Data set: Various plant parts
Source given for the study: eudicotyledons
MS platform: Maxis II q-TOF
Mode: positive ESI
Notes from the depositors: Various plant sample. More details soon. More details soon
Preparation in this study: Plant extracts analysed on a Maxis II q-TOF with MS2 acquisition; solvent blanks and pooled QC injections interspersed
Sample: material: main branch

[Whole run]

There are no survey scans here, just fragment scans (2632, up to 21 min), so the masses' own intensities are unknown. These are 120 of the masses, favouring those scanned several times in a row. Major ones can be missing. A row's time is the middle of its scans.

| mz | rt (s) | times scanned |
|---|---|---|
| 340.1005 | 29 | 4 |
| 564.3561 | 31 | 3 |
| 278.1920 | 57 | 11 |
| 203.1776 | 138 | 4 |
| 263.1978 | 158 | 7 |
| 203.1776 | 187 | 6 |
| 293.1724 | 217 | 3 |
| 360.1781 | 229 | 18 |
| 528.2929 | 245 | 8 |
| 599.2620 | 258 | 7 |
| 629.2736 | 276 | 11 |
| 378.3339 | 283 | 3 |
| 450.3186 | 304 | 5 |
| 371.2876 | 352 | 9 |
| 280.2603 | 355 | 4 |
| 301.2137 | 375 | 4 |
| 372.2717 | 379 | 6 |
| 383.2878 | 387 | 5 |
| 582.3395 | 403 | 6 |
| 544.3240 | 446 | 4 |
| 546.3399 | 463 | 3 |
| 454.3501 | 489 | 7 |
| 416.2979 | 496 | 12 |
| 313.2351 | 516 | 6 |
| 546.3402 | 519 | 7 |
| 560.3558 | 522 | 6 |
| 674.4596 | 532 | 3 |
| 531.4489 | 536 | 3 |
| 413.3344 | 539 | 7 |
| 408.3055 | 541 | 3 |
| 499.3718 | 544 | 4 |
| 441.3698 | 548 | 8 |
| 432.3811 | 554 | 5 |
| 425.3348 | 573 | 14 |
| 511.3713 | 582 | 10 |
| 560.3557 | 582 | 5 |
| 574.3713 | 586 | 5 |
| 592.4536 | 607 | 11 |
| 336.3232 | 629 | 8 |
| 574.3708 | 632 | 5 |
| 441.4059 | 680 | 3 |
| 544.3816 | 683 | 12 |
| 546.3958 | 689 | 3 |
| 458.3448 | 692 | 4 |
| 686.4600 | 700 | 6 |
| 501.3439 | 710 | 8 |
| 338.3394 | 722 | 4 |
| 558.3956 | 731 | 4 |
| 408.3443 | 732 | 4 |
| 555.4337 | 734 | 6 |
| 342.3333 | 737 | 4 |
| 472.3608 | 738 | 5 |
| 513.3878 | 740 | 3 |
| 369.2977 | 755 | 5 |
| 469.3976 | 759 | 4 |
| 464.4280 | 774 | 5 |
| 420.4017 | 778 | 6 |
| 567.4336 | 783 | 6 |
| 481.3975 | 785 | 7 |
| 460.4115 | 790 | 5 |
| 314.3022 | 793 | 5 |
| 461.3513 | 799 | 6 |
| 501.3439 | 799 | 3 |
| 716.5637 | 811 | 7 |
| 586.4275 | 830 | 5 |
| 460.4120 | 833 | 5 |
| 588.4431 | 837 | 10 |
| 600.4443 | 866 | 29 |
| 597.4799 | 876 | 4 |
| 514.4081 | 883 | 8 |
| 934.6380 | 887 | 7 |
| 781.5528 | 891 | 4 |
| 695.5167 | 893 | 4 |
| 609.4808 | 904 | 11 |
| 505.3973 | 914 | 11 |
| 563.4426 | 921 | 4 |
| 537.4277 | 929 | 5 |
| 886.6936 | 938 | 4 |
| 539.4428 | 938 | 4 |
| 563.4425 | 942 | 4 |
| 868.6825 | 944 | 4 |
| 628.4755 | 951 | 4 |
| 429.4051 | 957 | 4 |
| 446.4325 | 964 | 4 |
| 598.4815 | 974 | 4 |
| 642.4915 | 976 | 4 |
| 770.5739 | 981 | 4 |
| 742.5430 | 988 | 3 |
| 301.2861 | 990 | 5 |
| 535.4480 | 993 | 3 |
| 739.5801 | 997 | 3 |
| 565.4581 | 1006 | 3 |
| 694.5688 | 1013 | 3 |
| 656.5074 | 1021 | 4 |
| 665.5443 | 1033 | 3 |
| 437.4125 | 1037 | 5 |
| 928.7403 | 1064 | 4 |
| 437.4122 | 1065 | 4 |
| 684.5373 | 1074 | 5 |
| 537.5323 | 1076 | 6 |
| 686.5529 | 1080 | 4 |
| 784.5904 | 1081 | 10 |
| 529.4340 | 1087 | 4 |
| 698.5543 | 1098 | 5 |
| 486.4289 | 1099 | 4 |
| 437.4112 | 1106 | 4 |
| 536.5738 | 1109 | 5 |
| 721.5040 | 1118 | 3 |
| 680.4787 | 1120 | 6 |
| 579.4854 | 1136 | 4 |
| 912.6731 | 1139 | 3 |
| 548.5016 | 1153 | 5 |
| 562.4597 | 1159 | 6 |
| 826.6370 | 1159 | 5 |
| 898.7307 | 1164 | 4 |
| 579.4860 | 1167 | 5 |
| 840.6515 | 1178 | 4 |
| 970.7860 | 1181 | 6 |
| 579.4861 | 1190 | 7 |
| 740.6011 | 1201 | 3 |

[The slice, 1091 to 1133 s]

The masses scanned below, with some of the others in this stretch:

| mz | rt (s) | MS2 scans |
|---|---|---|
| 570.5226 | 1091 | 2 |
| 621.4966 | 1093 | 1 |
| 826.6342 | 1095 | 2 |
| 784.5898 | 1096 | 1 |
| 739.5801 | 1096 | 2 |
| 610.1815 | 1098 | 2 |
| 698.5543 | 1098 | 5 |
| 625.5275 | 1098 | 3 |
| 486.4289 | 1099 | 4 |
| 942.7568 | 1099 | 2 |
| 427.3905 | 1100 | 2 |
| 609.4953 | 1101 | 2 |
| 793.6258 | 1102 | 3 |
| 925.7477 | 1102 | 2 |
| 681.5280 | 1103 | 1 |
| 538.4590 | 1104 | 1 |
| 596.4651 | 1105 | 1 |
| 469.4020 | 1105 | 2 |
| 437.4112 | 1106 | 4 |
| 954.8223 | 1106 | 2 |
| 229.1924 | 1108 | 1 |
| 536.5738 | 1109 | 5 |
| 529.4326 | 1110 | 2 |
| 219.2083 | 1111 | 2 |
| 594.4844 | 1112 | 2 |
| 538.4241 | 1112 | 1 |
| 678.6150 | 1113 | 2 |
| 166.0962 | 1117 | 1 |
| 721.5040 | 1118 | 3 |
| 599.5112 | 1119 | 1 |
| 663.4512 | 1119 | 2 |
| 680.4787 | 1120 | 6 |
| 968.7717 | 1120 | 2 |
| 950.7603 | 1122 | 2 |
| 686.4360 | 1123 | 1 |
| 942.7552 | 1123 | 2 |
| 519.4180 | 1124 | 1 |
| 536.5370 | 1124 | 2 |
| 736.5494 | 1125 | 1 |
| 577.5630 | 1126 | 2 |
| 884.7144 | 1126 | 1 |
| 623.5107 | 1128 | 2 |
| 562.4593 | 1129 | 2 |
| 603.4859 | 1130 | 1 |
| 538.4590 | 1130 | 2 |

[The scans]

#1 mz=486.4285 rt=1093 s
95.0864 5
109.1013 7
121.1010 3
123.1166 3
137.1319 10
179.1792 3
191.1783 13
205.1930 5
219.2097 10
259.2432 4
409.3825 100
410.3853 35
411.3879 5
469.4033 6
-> Likely formula C32H52O2 ([M+NH4]+, ion C32H56NO2+). Likely class: Prenol lipids.
Candidates for C32H52O2 [M+NH4]+, with the chance of each:
lupeol acetate, C=C(C)C1CCC2(C)CCC3(C)C(CCC4C5(C)CCC(OC(C)=O)C(C)(C)C5CCC43C)C12: 0.19
taraxasterol acetate, C=C1CCC2(C)CCC3(C)C(CCC4C5(C)CCC(OC(C)=O)C(C)(C)C5CCC43C)C2C1C: 0.12
Germanicol acetate, CC(=O)OC1CCC2(C)C(CCC3(C)C2CCC2C4=CC(C)(C)CCC4(C)CCC23C)C1(C)C: 0.09
not listed: 0.60
Peaks:
95.0864: C7H11+
109.1013: C8H13+
137.1319: C10H17+
191.1783: C14H23+
205.1930: C15H25+
219.2097: C16H27+
409.3825: C30H49+ (C2H7NO2 lost)
469.4033: C32H53O2+ (NH3 lost)

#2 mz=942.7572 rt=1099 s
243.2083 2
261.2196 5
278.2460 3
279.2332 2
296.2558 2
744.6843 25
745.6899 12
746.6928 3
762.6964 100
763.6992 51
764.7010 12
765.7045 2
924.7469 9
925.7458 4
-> Tentatively the lipid HexCer 48:2;O5 (C54H103NO11, [M+H]+).
Peaks:
261.2196: C18H29O+
744.6843: C48H90NO4+ (C6H14O7 lost)
762.6964: C48H92NO5+ (C6H12O6 lost)
763.6992: C52H91O3+
924.7469: C54H102NO10+ (H2O lost)

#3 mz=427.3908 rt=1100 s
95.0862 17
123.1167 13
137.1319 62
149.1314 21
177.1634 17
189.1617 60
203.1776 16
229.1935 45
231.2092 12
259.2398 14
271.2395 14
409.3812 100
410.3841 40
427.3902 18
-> Likely formula C30H50O ([M+H]+, ion C30H51O+). Likely class: Prenol lipids.
Peaks:
95.0862: C7H11+
123.1167: C9H15+
137.1319: C10H17+
149.1314: C11H17+
177.1634: C13H21+
189.1617: C14H21+
203.1776: C15H23+
229.1935: C17H25+ (C13H26O lost)
231.2092: C17H27+ (C13H24O lost)
259.2398: C19H31+ (C11H20O lost)
271.2395: C20H31+ (C10H20O lost)
409.3812: C30H49+ (H2O lost)
427.3902: C30H51O+ (precursor)

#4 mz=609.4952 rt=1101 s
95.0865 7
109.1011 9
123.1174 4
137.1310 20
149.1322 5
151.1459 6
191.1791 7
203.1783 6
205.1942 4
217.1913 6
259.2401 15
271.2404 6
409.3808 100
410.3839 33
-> Best ion formula, uncertain: C40H65O4+. A better scan would help confirm this.
Peaks:
95.0865: C7H11+
109.1011: C8H13+
123.1174: C9H15+
137.1310: C10H17+
149.1322: C11H17+
191.1791: C14H23+
203.1783: C15H23+
205.1942: C15H25+
259.2401: C19H31+
271.2404: C20H31+
409.3808: C30H49+

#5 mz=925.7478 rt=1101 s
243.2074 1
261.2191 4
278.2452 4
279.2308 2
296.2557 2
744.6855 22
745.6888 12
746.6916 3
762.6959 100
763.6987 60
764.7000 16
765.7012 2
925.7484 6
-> Precursor loses C6H10O5 to 763.6987, C6H12O6 to 745.6888. Formula: undetermined. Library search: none.

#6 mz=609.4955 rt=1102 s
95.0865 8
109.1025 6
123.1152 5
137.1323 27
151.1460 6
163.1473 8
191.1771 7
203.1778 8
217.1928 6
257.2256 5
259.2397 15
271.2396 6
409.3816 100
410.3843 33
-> Fragments with one fitting formula: 109.1025 C8H13+, 95.0865 C7H11+. Formula: undetermined. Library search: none.

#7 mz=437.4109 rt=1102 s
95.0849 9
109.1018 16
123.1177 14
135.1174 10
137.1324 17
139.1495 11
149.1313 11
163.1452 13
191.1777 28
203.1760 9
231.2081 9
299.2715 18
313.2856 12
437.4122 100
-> Formula candidates: C27H53N2O2+, score 0.54; C32H53+, score 0.25. Top candidate: [M+H]+ of C27H52N2O2. Under C27H53N2O2+: assigned product ions: 313.2856 C18H37N2O2+, 299.2715 C17H35N2O2+, 203.1760 C10H23N2O2+, 191.1777 C14H23+, 163.1452 C7H19N2O2+, 149.1313 C11H17+, 139.1495 C10H19+, 137.1324 C10H17+, 135.1174 C10H15+, 123.1177 C9H15+, 109.1018 C8H13+, 95.0849 C7H11+. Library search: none.

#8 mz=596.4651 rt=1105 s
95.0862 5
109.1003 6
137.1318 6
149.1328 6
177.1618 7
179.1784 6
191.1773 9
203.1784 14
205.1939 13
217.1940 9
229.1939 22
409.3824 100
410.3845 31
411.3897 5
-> Best ion formula, uncertain: C38H62NO4+. A better scan would help confirm this.
Peaks:
95.0862: C7H11+
109.1003: C8H13+
137.1318: C10H17+
149.1328: C11H17+
177.1618: C13H21+
179.1784: C13H23+
191.1773: C14H23+
203.1784: C15H23+
205.1939: C15H25+
217.1940: C16H25+
229.1939: C17H25+
409.3824: C30H49+ (C8H13NO4 lost)

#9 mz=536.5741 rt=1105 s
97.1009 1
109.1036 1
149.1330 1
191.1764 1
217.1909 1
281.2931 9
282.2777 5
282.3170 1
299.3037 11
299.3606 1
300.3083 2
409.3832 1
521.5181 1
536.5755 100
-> Fragments with one fitting formula: 149.1330 C11H17+, 97.1009 C7H13+. Formula: undetermined. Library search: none.

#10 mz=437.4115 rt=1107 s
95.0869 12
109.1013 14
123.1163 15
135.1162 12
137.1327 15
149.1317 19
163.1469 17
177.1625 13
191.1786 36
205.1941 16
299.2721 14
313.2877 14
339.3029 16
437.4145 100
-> Formula candidates: C32H53+, score 0.72; C27H53N2O2+, score 0.12. Under C32H53+: assigned ions: 339.3029 C25H39+, 313.2877 C23H37+, 299.2721 C22H35+, 205.1941 C15H25+, 191.1786 C14H23+, 177.1625 C13H21+, 163.1469 C12H19+, 149.1317 C11H17+, 137.1327 C10H17+, 135.1162 C10H15+, 123.1163 C9H15+, 109.1013 C8H13+, 95.0869 C7H11+. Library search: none.

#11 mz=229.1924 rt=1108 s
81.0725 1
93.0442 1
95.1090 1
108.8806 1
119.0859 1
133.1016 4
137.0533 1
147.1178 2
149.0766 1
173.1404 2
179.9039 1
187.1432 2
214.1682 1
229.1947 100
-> Formula candidates: C12H25N2O2+, score 0.10. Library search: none.

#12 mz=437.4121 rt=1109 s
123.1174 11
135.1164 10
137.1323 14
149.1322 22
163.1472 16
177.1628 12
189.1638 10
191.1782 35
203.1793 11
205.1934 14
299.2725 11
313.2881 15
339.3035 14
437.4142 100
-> Formula candidates: C32H53+, score 0.71; C27H53N2O2+, score 0.10. Under C32H53+: assigned ions: 339.3035 C25H39+, 313.2881 C23H37+, 299.2725 C22H35+, 205.1934 C15H25+, 203.1793 C15H23+, 191.1782 C14H23+, 189.1638 C14H21+, 177.1628 C13H21+, 163.1472 C12H19+, 149.1322 C11H17+, 137.1323 C10H17+, 135.1164 C10H15+, 123.1174 C9H15+. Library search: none.

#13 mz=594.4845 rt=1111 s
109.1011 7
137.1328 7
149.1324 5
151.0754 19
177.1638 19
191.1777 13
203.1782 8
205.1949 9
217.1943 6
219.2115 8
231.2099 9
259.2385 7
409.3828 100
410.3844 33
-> Best ion formula, uncertain: C39H64NO3+. A better scan would help confirm this.
Peaks:
109.1011: C8H13+
137.1328: C10H17+
149.1324: C11H17+
151.0754: C9H11O2+
177.1638: C13H21+
191.1777: C14H23+
203.1782: C15H23+
205.1949: C15H25+
217.1943: C16H25+
219.2115: C16H27+
231.2099: C17H27+
259.2385: C19H31+
409.3828: C30H49+ (C9H15NO3 lost)

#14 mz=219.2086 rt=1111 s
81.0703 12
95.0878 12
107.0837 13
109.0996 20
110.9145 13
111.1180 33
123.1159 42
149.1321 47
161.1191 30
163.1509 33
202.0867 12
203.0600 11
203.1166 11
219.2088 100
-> The ion is C16H27+. A better scan would help confirm this.

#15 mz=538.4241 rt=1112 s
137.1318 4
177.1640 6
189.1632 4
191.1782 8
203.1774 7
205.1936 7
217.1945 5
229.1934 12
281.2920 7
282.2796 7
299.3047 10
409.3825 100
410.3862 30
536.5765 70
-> Best ion formula, uncertain: C35H56NO3+.
Peaks:
137.1318: C10H17+
177.1640: C13H21+
189.1632: C14H21+
191.1782: C14H23+
203.1774: C15H23+
205.1936: C15H25+
217.1945: C16H25+
229.1934: C17H25+
282.2796: C18H36NO+
409.3825: C30H49+ (C5H7NO3 lost)

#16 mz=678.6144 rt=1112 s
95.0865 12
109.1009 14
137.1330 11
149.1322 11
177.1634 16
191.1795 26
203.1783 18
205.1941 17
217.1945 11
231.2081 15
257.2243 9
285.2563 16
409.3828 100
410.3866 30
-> Best ion formula, uncertain: C46H80NO2+.
Peaks:
95.0865: C7H11+
109.1009: C8H13+
137.1330: C10H17+
149.1322: C11H17+
177.1634: C13H21+
191.1795: C14H23+
203.1783: C15H23+
205.1941: C15H25+
217.1945: C16H25+
231.2081: C17H27+
257.2243: C19H29+
285.2563: C21H33+
409.3828: C30H49+

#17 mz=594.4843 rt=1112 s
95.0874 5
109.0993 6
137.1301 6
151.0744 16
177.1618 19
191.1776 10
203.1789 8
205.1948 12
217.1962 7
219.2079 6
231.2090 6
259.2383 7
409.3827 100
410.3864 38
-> Best ion formula, uncertain: C39H64NO3+. A better scan would help confirm this.
Peaks:
109.0993: C8H13+
151.0744: C9H11O2+
177.1618: C13H21+
191.1776: C14H23+
203.1789: C15H23+
205.1948: C15H25+
217.1962: C16H25+
219.2079: C16H27+
231.2090: C17H27+
409.3827: C30H49+ (C9H15NO3 lost)

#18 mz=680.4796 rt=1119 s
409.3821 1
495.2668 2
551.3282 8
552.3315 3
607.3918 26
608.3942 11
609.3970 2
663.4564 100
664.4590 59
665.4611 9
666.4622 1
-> Tentatively Tris(2,4-di-tert-butylphenyl)phosphate, CC(C)(C)c1ccc(OP(=O)(Oc2ccc(C(C)(C)C)cc2C(C)(C)C)Oc2ccc(C(C)(C)C)cc2C(C)(C)C)c(C(C)(C)C)c1 (C42H63O4P, [M+NH4]+). Another ion of the same compound would help confirm this.
Peaks:
551.3282: C34H48O4P+ (C8H19N lost)
607.3918: C38H56O4P+ (C4H11N lost)
663.4564: C42H64O4P+ (NH3 lost)

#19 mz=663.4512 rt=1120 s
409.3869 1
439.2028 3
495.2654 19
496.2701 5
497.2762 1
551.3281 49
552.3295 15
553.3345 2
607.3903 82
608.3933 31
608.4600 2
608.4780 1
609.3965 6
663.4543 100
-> Appears at about the same time as scan 18, and together they fit one molecule, C42H63O4P, as [M+NH4]+ there and [M+H]+ here. Level 2: Tris(2,4-di-tert-butylphenyl)phosphate | C42H63O4P | [M+H]+ | CC(C)(C)c1ccc(OP(=O)(Oc2ccc(C(C)(C)C)cc2C(C)(C)C)Oc2ccc(C(C)(C)C)cc2C(C)(C)C)c(C(C)(C)C)c1. Belongs to Organic phosphoric acids and derivatives.
Peaks:
439.2028: C26H32O4P+
495.2654: C30H40O4P+ (C12H24 lost)
551.3281: C34H48O4P+ (C8H16 lost)
607.3903: C38H56O4P+ (C4H8 lost)
663.4543: C42H64O4P+ (precursor)

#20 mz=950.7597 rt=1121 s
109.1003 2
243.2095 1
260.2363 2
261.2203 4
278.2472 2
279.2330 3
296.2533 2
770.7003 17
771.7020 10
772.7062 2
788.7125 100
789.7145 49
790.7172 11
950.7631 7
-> Tentatively the lipid HexCer 50:4;O4 (C56H103NO10, [M+H]+).
Peaks:
770.7003: C50H92NO4+ (C6H12O6 lost)
788.7125: C50H94NO5+ (C6H10O5 lost)
950.7631: C56H104NO10+ (precursor)

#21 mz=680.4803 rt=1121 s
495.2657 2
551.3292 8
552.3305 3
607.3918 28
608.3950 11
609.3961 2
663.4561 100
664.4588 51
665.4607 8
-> Appears at about the same time as scan 19, and the two masses fit one molecule, C42H63O4P, as [M+H]+ there and [M+NH4]+ here. So this ion is probably C42H67NO4P+.
Peaks:
551.3292: C34H48O4P+ (C8H19N lost)
607.3918: C38H56O4P+ (C4H11N lost)
663.4561: C42H64O4P+ (NH3 lost)

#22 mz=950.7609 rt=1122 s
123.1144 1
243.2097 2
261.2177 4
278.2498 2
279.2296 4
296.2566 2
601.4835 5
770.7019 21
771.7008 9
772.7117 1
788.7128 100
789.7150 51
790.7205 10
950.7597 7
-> Tentatively the lipid HexCer 50:4;O4 (C56H103NO10, [M+H]+).
Peaks:
601.4835: C38H65O5+
770.7019: C50H92NO4+ (C6H12O6 lost)
788.7128: C50H94NO5+ (C6H10O5 lost)
950.7597: C56H104NO10+ (precursor)

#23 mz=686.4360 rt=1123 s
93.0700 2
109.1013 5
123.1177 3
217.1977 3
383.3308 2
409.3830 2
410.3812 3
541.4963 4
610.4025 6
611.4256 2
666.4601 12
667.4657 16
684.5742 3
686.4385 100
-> Fragments with one fitting formula: 123.1177 C9H15+. Formula: undetermined. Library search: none.

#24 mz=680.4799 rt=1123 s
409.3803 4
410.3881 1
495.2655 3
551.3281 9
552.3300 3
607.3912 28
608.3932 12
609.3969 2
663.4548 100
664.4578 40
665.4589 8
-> Elutes with scan 19, and the two masses fit one molecule, C42H63O4P, as [M+H]+ there and [M+NH4]+ here. The ion is then C42H67NO4P+.
Peaks:
551.3281: C34H48O4P+ (C8H19N lost)
607.3912: C38H56O4P+ (C4H11N lost)
663.4548: C42H64O4P+ (NH3 lost)

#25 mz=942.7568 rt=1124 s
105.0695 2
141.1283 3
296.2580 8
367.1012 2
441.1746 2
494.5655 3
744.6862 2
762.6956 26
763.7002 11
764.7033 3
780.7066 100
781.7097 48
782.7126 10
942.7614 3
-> Tentatively the lipid HexCer 48:2;O5 (C54H103NO11, [M+H]+). A better scan would help confirm this.
Peaks:
296.2580: C18H34NO2+
762.6956: C48H92NO5+ (C6H12O6 lost)
780.7066: C48H94NO6+ (C6H10O5 lost)
942.7614: C54H104NO11+ (precursor)

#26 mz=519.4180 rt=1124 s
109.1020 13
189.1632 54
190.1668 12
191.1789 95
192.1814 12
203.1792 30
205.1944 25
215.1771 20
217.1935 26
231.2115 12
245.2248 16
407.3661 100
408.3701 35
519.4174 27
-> Fragments with one fitting formula: 109.1020 C8H13+. Formula candidates: C31H55N2O4+, score 0.18. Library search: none.

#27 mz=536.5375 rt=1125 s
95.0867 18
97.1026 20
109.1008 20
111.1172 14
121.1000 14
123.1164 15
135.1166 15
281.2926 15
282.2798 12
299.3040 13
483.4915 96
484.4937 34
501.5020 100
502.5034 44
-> Precursor loses H2O + NH3 to 501.5020. Fragments with one fitting formula: 111.1172 C8H15+, 97.1026 C7H13+, 95.0867 C7H11+. Formula: undetermined. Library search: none.

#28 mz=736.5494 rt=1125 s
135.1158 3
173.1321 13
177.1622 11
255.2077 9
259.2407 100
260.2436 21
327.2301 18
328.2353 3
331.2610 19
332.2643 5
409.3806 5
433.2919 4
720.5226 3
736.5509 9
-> Formula candidates: C41H74N3O8+, score 0.10. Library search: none.

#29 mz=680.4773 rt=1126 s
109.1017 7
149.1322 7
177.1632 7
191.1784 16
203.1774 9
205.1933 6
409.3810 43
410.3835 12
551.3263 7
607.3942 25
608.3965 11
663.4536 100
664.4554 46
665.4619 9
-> Appears at about the same time as scan 19, and together they fit one molecule, C42H63O4P, as [M+H]+ there and [M+NH4]+ here. Without that clue: Precursor loses NH3 to 663.4536. Fragments with one fitting formula: 109.1017 C8H13+. Formula candidates: C44H62N3O3+, score 0.20; C37H66N3O8+, score 0.20. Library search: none.

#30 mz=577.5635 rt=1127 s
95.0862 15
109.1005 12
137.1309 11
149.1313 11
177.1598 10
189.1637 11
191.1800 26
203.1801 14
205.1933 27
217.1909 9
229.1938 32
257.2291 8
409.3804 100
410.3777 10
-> Fragments with one fitting formula: 95.0862 C7H11+. Formula candidates: C37H73N2O2+, score 0.15. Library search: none.

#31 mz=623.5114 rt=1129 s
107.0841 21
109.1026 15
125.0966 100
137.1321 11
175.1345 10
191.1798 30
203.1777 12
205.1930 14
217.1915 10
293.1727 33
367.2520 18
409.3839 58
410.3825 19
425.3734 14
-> Fragments with one fitting formula: 109.1026 C8H13+. Formula: undetermined. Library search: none.

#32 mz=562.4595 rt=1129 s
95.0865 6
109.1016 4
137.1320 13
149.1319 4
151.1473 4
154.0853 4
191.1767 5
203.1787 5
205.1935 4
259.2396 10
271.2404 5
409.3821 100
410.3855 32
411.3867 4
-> Best ion formula, uncertain: C38H60NO2+. Likely class: Prenol lipids.
Peaks:
95.0865: C7H11+
137.1320: C10H17+
203.1787: C15H23+
259.2396: C19H31+
271.2404: C20H31+
409.3821: C30H49+ (C8H11NO2 lost)

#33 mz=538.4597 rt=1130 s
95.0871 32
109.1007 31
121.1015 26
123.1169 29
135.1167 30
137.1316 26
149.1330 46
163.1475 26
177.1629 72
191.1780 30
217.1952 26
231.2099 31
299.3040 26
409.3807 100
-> Formula candidates: C36H60NO2+, score 0.56. Under C36H60NO2+: assigned product ions: 409.3807 C30H49+, 231.2099 C17H27+, 217.1952 C16H25+, 191.1780 C14H23+, 177.1629 C13H21+, 163.1475 C12H19+, 149.1330 C11H17+, 137.1316 C10H17+, 135.1167 C10H15+, 123.1169 C9H15+, 121.1015 C9H13+, 109.1007 C8H13+, 95.0871 C7H11+. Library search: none.

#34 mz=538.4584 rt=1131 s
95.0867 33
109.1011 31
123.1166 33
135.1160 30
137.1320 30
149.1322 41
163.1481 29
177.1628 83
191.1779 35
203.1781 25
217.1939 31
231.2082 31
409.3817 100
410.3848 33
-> Fragments with one fitting formula: 95.0867 C7H11+. Formula candidates: C36H60NO2+, score 0.31. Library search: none.

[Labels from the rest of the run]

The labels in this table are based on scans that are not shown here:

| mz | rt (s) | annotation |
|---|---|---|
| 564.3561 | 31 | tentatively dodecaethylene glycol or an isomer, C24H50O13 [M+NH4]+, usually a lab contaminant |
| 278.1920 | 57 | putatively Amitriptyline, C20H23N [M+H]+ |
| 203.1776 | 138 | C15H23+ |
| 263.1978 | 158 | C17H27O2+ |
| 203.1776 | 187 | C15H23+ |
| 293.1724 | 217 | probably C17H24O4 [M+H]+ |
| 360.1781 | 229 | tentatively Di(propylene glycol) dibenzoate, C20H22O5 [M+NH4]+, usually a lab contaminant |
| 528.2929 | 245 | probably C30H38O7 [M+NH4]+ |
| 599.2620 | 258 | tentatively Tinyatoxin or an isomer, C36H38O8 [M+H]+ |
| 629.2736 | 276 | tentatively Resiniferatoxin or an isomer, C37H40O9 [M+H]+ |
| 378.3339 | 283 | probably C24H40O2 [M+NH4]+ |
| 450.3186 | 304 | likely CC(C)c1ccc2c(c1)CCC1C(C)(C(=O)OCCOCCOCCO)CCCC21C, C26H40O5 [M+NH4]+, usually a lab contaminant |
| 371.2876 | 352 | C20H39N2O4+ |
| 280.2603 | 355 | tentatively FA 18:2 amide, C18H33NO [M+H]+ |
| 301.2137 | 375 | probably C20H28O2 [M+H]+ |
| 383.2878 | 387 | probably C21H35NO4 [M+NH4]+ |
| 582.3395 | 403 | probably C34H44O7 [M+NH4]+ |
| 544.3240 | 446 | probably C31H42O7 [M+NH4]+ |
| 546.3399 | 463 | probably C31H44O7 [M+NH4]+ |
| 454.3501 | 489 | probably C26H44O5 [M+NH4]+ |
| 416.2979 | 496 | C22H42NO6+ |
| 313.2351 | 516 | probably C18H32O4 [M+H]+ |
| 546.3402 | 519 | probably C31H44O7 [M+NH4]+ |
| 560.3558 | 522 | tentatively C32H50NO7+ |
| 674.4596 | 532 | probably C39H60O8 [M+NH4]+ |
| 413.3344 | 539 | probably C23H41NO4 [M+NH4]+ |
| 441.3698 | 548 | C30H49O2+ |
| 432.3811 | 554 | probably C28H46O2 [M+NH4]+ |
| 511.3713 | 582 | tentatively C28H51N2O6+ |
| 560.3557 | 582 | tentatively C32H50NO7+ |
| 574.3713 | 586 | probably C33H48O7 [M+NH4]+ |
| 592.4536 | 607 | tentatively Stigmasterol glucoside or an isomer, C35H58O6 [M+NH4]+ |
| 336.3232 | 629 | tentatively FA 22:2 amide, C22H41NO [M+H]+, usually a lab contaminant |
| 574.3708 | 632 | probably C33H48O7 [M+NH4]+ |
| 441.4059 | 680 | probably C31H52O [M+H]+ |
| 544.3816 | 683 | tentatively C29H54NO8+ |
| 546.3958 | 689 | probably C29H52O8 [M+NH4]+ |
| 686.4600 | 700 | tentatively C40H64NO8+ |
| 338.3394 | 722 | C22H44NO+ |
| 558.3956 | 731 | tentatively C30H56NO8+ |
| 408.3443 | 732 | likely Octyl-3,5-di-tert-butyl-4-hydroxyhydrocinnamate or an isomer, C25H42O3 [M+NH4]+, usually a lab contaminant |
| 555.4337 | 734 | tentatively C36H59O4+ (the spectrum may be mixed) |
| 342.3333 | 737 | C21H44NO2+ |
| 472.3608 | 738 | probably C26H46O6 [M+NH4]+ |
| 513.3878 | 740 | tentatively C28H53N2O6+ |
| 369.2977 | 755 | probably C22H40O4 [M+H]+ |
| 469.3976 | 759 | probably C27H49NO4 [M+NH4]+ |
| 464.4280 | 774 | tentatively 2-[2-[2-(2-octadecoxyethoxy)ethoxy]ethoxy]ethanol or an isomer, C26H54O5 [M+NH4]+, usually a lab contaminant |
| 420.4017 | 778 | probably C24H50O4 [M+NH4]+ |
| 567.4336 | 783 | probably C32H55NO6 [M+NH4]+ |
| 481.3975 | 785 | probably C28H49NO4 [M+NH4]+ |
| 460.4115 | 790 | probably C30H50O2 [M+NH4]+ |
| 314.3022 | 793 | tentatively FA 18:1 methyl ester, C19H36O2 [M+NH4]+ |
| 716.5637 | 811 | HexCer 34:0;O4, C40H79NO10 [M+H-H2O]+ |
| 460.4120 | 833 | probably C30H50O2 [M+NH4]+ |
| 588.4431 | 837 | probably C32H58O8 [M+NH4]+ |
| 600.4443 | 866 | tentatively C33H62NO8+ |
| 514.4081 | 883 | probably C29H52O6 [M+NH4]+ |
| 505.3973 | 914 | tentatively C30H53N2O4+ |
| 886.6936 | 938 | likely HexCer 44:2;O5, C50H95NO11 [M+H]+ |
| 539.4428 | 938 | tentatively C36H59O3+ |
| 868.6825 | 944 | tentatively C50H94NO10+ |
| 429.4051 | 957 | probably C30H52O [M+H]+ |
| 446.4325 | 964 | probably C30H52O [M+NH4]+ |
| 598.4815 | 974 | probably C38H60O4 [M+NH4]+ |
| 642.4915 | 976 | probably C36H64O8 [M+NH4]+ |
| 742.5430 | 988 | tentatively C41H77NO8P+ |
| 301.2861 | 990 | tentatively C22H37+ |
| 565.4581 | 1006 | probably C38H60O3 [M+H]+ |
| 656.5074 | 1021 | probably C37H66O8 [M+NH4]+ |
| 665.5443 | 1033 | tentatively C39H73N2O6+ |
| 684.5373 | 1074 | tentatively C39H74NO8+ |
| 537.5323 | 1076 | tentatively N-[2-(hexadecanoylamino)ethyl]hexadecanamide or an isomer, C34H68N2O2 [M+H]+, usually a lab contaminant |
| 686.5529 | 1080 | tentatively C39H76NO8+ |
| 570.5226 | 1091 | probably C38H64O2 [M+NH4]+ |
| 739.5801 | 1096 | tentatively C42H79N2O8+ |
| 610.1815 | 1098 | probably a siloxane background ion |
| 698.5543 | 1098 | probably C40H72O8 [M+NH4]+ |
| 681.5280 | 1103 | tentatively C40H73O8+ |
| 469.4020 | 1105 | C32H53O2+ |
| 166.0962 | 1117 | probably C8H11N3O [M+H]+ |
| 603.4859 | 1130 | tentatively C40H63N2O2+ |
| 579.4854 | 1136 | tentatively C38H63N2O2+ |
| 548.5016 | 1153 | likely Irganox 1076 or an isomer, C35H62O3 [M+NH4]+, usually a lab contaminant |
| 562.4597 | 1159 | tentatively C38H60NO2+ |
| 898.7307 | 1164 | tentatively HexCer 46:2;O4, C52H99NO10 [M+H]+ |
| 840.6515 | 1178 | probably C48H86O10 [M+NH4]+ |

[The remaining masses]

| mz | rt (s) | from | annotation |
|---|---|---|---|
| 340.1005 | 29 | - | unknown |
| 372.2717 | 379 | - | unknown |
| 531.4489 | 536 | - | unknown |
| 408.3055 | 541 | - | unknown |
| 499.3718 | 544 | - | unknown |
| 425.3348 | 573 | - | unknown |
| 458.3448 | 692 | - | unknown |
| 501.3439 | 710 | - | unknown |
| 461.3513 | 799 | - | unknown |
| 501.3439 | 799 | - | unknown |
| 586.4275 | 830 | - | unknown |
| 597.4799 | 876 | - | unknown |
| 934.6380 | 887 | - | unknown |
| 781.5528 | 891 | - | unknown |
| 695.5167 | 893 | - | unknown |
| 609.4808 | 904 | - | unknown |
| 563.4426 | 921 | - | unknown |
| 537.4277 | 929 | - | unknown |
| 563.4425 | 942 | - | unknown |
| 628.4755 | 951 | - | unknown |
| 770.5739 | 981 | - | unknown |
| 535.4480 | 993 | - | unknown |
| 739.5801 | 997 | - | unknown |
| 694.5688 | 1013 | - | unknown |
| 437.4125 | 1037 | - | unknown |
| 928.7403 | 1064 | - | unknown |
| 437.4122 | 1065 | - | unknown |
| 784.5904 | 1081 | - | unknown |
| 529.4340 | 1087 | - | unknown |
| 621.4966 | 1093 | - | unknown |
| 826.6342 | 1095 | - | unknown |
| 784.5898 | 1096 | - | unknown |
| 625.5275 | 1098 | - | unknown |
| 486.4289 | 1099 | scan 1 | probably C32H52O2 [M+NH4]+ |
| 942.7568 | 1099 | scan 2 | tentatively HexCer 48:2;O5, C54H103NO11 [M+H]+ |
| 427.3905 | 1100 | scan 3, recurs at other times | probably C30H50O [M+H]+ (perhaps background, or a peak's tail) |
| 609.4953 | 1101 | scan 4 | tentatively C40H65O4+ |
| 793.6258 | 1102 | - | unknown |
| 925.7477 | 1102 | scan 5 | unknown |
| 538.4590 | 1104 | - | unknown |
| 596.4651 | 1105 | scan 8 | tentatively C38H62NO4+ |
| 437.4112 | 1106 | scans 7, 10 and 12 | unknown |
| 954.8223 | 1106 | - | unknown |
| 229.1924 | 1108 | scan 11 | unknown |
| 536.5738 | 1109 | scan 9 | unknown |
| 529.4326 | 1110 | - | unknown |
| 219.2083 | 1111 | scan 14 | probably C16H27+ |
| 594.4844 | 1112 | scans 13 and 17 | tentatively C39H64NO3+ |
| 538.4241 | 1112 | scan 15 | tentatively C35H56NO3+ |
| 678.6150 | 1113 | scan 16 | tentatively C46H80NO2+ |
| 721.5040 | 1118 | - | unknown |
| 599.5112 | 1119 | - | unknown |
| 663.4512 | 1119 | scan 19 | putatively Tris(2,4-di-tert-butylphenyl)phosphate, C42H63O4P [M+H]+, usually a lab contaminant |
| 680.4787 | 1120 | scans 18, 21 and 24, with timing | probably [M+NH4]+ of the molecule that gives 663.4512 (putatively Tris(2,4-di-tert-butylphenyl)phosphate), usually a lab contaminant |
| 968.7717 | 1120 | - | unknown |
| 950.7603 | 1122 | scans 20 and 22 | tentatively HexCer 50:4;O4, C56H103NO10 [M+H]+ |
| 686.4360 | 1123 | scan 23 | unknown |
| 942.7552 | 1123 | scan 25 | tentatively HexCer 48:2;O5, C54H103NO11 [M+H]+ |
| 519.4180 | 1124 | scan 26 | unknown |
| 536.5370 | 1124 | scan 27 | unknown |
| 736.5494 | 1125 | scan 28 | unknown |
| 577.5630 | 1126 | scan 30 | unknown |
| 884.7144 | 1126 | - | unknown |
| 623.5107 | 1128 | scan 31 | unknown |
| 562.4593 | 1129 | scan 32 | tentatively C38H60NO2+ |
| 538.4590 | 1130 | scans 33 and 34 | unknown |
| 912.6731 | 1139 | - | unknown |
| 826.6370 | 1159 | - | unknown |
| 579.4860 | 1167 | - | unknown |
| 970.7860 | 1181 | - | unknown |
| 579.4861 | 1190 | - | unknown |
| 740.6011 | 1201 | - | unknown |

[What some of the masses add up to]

- At 1119 s, 2 masses probably come from one molecule, putatively Tris(2,4-di-tert-butylphenyl)phosphate (C42H63O4P), usually a lab contaminant: 663.4512 [M+H]+ and 680.4787 [M+NH4]+.